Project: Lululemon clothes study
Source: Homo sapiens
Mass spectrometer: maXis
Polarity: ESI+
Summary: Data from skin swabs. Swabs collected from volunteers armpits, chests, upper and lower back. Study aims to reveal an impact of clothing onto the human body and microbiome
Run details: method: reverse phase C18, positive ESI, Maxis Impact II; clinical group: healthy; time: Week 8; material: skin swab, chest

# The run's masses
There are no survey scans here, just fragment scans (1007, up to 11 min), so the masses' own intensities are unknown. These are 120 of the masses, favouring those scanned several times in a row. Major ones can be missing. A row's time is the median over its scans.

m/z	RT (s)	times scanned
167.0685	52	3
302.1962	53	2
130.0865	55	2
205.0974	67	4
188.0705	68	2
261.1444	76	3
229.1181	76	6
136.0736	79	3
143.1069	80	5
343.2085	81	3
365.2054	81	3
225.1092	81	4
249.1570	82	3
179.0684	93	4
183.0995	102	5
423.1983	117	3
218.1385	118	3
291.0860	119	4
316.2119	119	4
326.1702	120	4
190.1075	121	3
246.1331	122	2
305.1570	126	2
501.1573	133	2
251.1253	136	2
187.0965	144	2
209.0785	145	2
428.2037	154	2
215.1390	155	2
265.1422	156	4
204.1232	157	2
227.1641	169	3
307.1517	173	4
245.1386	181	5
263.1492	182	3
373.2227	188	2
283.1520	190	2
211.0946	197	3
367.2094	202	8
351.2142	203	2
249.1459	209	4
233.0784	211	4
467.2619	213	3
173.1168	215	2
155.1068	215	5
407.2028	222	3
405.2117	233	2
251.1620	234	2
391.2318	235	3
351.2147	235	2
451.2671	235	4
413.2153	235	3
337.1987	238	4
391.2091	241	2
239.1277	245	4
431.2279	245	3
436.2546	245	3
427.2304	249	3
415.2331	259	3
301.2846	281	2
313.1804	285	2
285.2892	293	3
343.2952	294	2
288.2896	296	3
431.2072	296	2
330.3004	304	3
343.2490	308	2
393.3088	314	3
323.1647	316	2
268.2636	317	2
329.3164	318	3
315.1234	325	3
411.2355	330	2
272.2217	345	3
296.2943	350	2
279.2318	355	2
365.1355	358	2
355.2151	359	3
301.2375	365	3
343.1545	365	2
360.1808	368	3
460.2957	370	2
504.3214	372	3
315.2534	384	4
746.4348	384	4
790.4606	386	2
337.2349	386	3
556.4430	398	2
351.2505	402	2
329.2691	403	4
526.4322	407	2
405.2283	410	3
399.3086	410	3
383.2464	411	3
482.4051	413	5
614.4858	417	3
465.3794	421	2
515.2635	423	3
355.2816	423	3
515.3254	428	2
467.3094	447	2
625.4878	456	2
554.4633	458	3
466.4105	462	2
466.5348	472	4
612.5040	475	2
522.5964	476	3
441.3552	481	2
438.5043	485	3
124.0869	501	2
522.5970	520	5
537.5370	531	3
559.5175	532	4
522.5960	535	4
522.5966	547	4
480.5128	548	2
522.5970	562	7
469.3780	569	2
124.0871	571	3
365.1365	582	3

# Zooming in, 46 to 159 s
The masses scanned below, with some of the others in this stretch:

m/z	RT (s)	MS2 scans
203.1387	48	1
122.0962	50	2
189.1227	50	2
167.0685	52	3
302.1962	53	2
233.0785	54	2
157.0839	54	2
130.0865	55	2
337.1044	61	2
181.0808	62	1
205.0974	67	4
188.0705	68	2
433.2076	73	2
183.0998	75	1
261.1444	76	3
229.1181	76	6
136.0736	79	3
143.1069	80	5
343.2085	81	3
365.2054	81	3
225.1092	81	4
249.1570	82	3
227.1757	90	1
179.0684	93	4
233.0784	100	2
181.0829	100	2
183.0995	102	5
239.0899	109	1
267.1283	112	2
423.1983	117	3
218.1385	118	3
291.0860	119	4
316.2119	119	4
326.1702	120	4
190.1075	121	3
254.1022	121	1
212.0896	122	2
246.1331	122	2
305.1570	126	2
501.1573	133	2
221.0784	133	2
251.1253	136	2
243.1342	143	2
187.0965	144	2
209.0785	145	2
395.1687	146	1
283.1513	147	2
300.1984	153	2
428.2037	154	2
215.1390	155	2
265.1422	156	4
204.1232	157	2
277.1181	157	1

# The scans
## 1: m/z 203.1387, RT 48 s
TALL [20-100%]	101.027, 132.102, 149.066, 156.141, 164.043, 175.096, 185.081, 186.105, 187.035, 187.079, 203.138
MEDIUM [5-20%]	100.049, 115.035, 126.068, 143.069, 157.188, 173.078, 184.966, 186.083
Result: Best ion formula, uncertain: C9H19N2O3+. This scan alone may not settle the call. Much of the strong signal is not assigned to this ion.

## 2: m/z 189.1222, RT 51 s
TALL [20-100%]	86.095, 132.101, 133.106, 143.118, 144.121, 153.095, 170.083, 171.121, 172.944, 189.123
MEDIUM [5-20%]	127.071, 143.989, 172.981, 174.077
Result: Likely formula C8H16N2O3 ([M+H]+, ion C8H17N2O3+).

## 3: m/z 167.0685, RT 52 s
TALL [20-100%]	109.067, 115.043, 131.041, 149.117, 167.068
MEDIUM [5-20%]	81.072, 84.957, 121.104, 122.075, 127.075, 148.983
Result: Best ion formula, uncertain: C7H12NaO3+. Another ion of the same compound would help confirm this.

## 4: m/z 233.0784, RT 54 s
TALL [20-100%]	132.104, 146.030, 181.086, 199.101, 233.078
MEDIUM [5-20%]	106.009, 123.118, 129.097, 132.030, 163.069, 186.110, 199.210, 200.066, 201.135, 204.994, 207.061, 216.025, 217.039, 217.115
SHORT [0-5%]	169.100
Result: Best ion formula, uncertain: C11H14NaO4+. Another ion of the same compound would help confirm this. Much of the strong signal is not assigned to this ion.

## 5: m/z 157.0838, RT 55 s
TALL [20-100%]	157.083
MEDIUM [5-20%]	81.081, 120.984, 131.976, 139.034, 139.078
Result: Best ion formula, uncertain: C6H14NaO3+. This scan alone may not settle the call.

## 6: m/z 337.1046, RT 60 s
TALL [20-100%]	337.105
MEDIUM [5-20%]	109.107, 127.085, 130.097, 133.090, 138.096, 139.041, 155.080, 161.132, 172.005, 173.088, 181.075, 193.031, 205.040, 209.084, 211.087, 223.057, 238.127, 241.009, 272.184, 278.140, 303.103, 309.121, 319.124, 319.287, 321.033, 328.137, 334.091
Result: Best ion formula, uncertain: C18H18NaO5+. Another ion of the same compound would help confirm this.

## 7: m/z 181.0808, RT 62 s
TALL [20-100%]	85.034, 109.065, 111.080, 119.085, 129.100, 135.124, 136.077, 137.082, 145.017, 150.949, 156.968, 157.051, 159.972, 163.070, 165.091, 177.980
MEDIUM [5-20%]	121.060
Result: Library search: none. Formula: undetermined. Neutral losses: H2O to 163.070, C2H4O2 to 121.060.

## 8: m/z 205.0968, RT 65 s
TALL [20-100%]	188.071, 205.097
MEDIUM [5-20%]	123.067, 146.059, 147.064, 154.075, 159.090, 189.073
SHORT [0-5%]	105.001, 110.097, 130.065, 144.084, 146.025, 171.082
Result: [M+H]+ of C11H12N2O2, probably Tryptophan, NC(Cc1c[nH]c2ccccc12)C(=O)O. Estimated probability 0.80. Class: Indoles and derivatives.
Assigned peaks:
m/z 130.065 C9H8N+ indolylmethyl (quinolinium)
m/z 146.059 C9H8NO+ loss of C2H5NO
m/z 188.071 C11H10NO2+ loss of NH3
m/z 205.097 C11H13N2O2+ precursor
Possible structures for C11H12N2O2 [M+H]+ (probability):
0.80 Tryptophan, NC(Cc1c[nH]c2ccccc12)C(=O)O
0.20 none of these

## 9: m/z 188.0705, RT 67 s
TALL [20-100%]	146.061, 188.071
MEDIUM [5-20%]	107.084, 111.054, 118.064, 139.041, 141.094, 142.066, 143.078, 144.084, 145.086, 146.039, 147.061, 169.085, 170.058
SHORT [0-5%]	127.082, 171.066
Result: Elutes with scan 8, and together they fit one molecule, C11H12N2O2, as [M+H]+ there and [M+H-NH3]+ here. The ion is then C11H10NO2+.

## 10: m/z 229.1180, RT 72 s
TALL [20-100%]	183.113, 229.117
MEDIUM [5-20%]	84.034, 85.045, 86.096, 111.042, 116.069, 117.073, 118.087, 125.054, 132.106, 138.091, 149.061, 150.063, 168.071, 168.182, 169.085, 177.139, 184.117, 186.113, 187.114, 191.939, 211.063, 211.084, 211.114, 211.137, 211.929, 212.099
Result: Likely formula C10H16N2O4 ([M+H]+, ion C10H17N2O4+). Estimated probability 0.81.
Assigned peaks:
m/z 86.096 C5H12N+
m/z 116.069 C5H10NO2+
m/z 118.087 C5H12NO2+
m/z 125.054 C2H9N2O4+
m/z 138.091 C8H12NO+ loss of C2H5NO3
m/z 149.061 C9H9O2+
m/z 169.085 C9H13O3+ loss of CH4N2O
m/z 183.113 C9H15N2O2+ loss of CH2O2
m/z 186.113 C9H16NO3+ loss of HNCO
m/z 229.117 C10H17N2O4+ precursor
Possible structures for C10H16N2O4 [M+H]+ (probability):
0.31 Pyroglutamylvaline, CC(C)C(NC(=O)C1CCC(=O)N1)C(=O)O
0.69 none of these

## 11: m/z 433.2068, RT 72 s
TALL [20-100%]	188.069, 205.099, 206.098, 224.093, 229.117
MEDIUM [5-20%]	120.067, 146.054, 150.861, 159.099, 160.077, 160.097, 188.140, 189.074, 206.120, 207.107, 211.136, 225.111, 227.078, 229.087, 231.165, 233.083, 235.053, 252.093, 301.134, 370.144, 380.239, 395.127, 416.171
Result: Likely formula C21H28N4O6 ([M+H]+, ion C21H29N4O6+). This scan alone may not settle the call. Estimated probability 0.87.
Assigned peaks:
m/z 146.054 C4H8N3O3+
m/z 160.077 C10H10NO+
m/z 160.097 C7H14NO3+
m/z 188.140 C8H18N3O2+
m/z 206.098 C15H12N+
m/z 206.120 C12H16NO2+
m/z 207.107 C6H15N4O4+
m/z 224.093 C11H14NO4+
m/z 227.078 C8H11N4O4+
m/z 229.087 C14H13O3+
m/z 301.134 C20H17N2O+
m/z 370.144 C19H20N3O5+

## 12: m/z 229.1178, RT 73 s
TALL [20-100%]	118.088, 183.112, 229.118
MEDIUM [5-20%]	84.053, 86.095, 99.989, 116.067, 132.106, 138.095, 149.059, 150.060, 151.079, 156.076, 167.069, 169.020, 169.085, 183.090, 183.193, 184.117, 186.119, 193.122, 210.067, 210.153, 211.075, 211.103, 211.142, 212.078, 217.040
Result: Likely formula C10H16N2O4 ([M+H]+, ion C10H17N2O4+). Estimated probability 0.79.
Assigned peaks:
m/z 86.095 C5H12N+
m/z 118.088 C5H12NO2+
m/z 149.059 C9H9O2+
m/z 167.069 C9H11O3+ loss of CH6N2O
m/z 169.085 C9H13O3+ loss of CH4N2O
m/z 183.112 C9H15N2O2+ loss of CH2O2
m/z 229.118 C10H17N2O4+ precursor
Possible structures for C10H16N2O4 [M+H]+ (probability):
0.21 Pyroglutamylvaline, CC(C)C(NC(=O)C1CCC(=O)N1)C(=O)O
0.79 none of these

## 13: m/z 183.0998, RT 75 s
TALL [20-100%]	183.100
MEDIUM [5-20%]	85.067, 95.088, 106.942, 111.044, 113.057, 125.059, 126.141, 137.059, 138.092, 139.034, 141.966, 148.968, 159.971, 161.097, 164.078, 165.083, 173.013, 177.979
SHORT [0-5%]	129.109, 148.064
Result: Best ion formula, uncertain: C10H15O3+. This scan alone may not settle the call.

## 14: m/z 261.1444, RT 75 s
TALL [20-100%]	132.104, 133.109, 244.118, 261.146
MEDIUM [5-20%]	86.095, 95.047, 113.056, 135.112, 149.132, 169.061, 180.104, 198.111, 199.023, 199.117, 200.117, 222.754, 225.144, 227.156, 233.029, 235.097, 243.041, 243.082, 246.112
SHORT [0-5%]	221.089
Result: Best ion formula, uncertain: C11H21N2O5+. This scan alone may not settle the call.

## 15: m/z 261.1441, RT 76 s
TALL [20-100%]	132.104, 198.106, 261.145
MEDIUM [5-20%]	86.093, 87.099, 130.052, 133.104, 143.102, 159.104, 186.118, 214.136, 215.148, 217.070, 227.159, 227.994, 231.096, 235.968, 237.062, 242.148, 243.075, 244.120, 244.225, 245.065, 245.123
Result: Composition C11H21N2O5+; not identified further. This scan alone may not settle the call. Much of the strong signal is not assigned to this ion.

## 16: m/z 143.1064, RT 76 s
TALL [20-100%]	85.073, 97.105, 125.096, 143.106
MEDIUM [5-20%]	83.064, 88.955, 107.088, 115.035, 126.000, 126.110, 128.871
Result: Likely formula C8H14O2 ([M+H]+, ion C8H15O2+).

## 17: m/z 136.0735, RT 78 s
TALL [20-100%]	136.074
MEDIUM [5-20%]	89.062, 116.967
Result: Best ion formula, uncertain: C6H11NNaO+. This scan alone may not settle the call.

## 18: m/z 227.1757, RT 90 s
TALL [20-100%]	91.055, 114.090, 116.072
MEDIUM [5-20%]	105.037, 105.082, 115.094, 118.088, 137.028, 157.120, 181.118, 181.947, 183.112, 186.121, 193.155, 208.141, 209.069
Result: Composition C12H23N2O2+; not identified further. This scan alone may not settle the call. Estimated probability 0.95.
Assigned peaks:
m/z 91.055 C7H7+
m/z 114.090 C6H12NO+
m/z 116.072 C5H10NO2+
m/z 118.088 C5H12NO2+
m/z 183.112 C9H15N2O2+ loss of C3H8

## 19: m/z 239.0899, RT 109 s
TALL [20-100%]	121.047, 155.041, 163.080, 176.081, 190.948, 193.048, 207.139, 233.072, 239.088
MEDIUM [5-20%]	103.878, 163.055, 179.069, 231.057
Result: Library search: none. Formula: undetermined. Neutral losses: C2H6O to 193.048, C2H4O2 to 179.069.

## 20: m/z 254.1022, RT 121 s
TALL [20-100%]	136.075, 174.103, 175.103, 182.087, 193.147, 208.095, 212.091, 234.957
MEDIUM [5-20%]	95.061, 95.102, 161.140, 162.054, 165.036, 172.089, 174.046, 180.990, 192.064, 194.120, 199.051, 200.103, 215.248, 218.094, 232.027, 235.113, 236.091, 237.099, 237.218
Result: Best ion formula, uncertain: C12H16NO5+.

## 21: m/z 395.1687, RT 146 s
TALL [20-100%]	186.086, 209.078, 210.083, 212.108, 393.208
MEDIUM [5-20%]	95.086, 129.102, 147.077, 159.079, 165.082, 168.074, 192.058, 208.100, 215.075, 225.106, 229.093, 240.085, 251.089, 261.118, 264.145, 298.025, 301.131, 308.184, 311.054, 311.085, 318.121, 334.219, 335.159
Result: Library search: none. Formula: undetermined. By mass alone: 95.086 C7H11+.

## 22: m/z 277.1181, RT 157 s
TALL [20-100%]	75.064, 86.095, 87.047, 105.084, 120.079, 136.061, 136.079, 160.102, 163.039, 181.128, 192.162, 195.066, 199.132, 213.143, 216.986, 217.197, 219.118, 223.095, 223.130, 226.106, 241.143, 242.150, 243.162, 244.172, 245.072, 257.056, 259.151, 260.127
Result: Best ion formula, uncertain: C14H17N2O4+. Much of the strong signal is not assigned to this ion.

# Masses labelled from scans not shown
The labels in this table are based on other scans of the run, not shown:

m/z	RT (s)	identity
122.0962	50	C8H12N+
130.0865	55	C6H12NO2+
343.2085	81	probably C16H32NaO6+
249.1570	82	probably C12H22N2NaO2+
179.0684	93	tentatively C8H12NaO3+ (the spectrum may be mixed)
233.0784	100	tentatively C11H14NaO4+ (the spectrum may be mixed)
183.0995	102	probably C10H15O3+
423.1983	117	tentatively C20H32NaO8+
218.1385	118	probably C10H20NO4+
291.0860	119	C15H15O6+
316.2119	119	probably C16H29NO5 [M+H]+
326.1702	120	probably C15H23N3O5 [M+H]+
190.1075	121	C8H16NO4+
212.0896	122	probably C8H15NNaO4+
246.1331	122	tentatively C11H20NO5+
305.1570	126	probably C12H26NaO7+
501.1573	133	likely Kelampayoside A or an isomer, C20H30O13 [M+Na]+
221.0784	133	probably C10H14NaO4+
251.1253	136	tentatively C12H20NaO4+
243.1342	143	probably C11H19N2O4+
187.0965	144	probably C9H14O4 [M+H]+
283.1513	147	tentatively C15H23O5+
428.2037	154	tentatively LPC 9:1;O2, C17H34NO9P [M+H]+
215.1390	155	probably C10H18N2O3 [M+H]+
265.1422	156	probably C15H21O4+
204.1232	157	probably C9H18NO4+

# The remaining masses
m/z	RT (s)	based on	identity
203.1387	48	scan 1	tentatively C9H19N2O3+ (the spectrum may be mixed)
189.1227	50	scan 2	probably C8H16N2O3 [M+H]+
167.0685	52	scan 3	tentatively C7H12NaO3+
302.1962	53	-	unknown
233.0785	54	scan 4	tentatively C11H14NaO4+ (the spectrum may be mixed)
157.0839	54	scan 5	tentatively C6H14NaO3+
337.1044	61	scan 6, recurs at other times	tentatively C18H18NaO5+ (perhaps background, or a peak's tail)
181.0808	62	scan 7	unknown
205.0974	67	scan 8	likely Tryptophan, C11H12N2O2 [M+H]+
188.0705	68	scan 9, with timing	probably [M+H-NH3]+ of the molecule that gives 205.0974 (likely Tryptophan)
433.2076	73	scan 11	probably C21H28N4O6 [M+H]+
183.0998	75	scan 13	tentatively C10H15O3+
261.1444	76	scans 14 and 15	tentatively C11H21N2O5+
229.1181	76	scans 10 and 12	probably C10H16N2O4 [M+H]+
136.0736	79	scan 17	tentatively C6H11NNaO+
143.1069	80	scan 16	probably C8H14O2 [M+H]+
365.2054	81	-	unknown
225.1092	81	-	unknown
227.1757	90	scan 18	probably C12H23N2O2+
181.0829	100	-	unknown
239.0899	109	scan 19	unknown
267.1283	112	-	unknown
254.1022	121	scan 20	tentatively C12H16NO5+
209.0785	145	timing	probably [M+Na]+ of the molecule that gives 187.0965 (C9H14O4)
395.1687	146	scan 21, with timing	probably [2M+Na]+ of the molecule that gives 187.0965 (C9H14O4)
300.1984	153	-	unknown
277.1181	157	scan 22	tentatively C14H17N2O4+ (the spectrum may be mixed)

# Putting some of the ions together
- At 67 s, 2 masses probably come from one molecule, likely Tryptophan (C11H12N2O2): 205.0974 [M+H]+ and 188.0705 [M+H-NH3]+.
- At 144 s, 3 masses probably come from one molecule, C9H14O4: 187.0965 [M+H]+, 209.0785 [M+Na]+ and 395.1687 [2M+Na]+.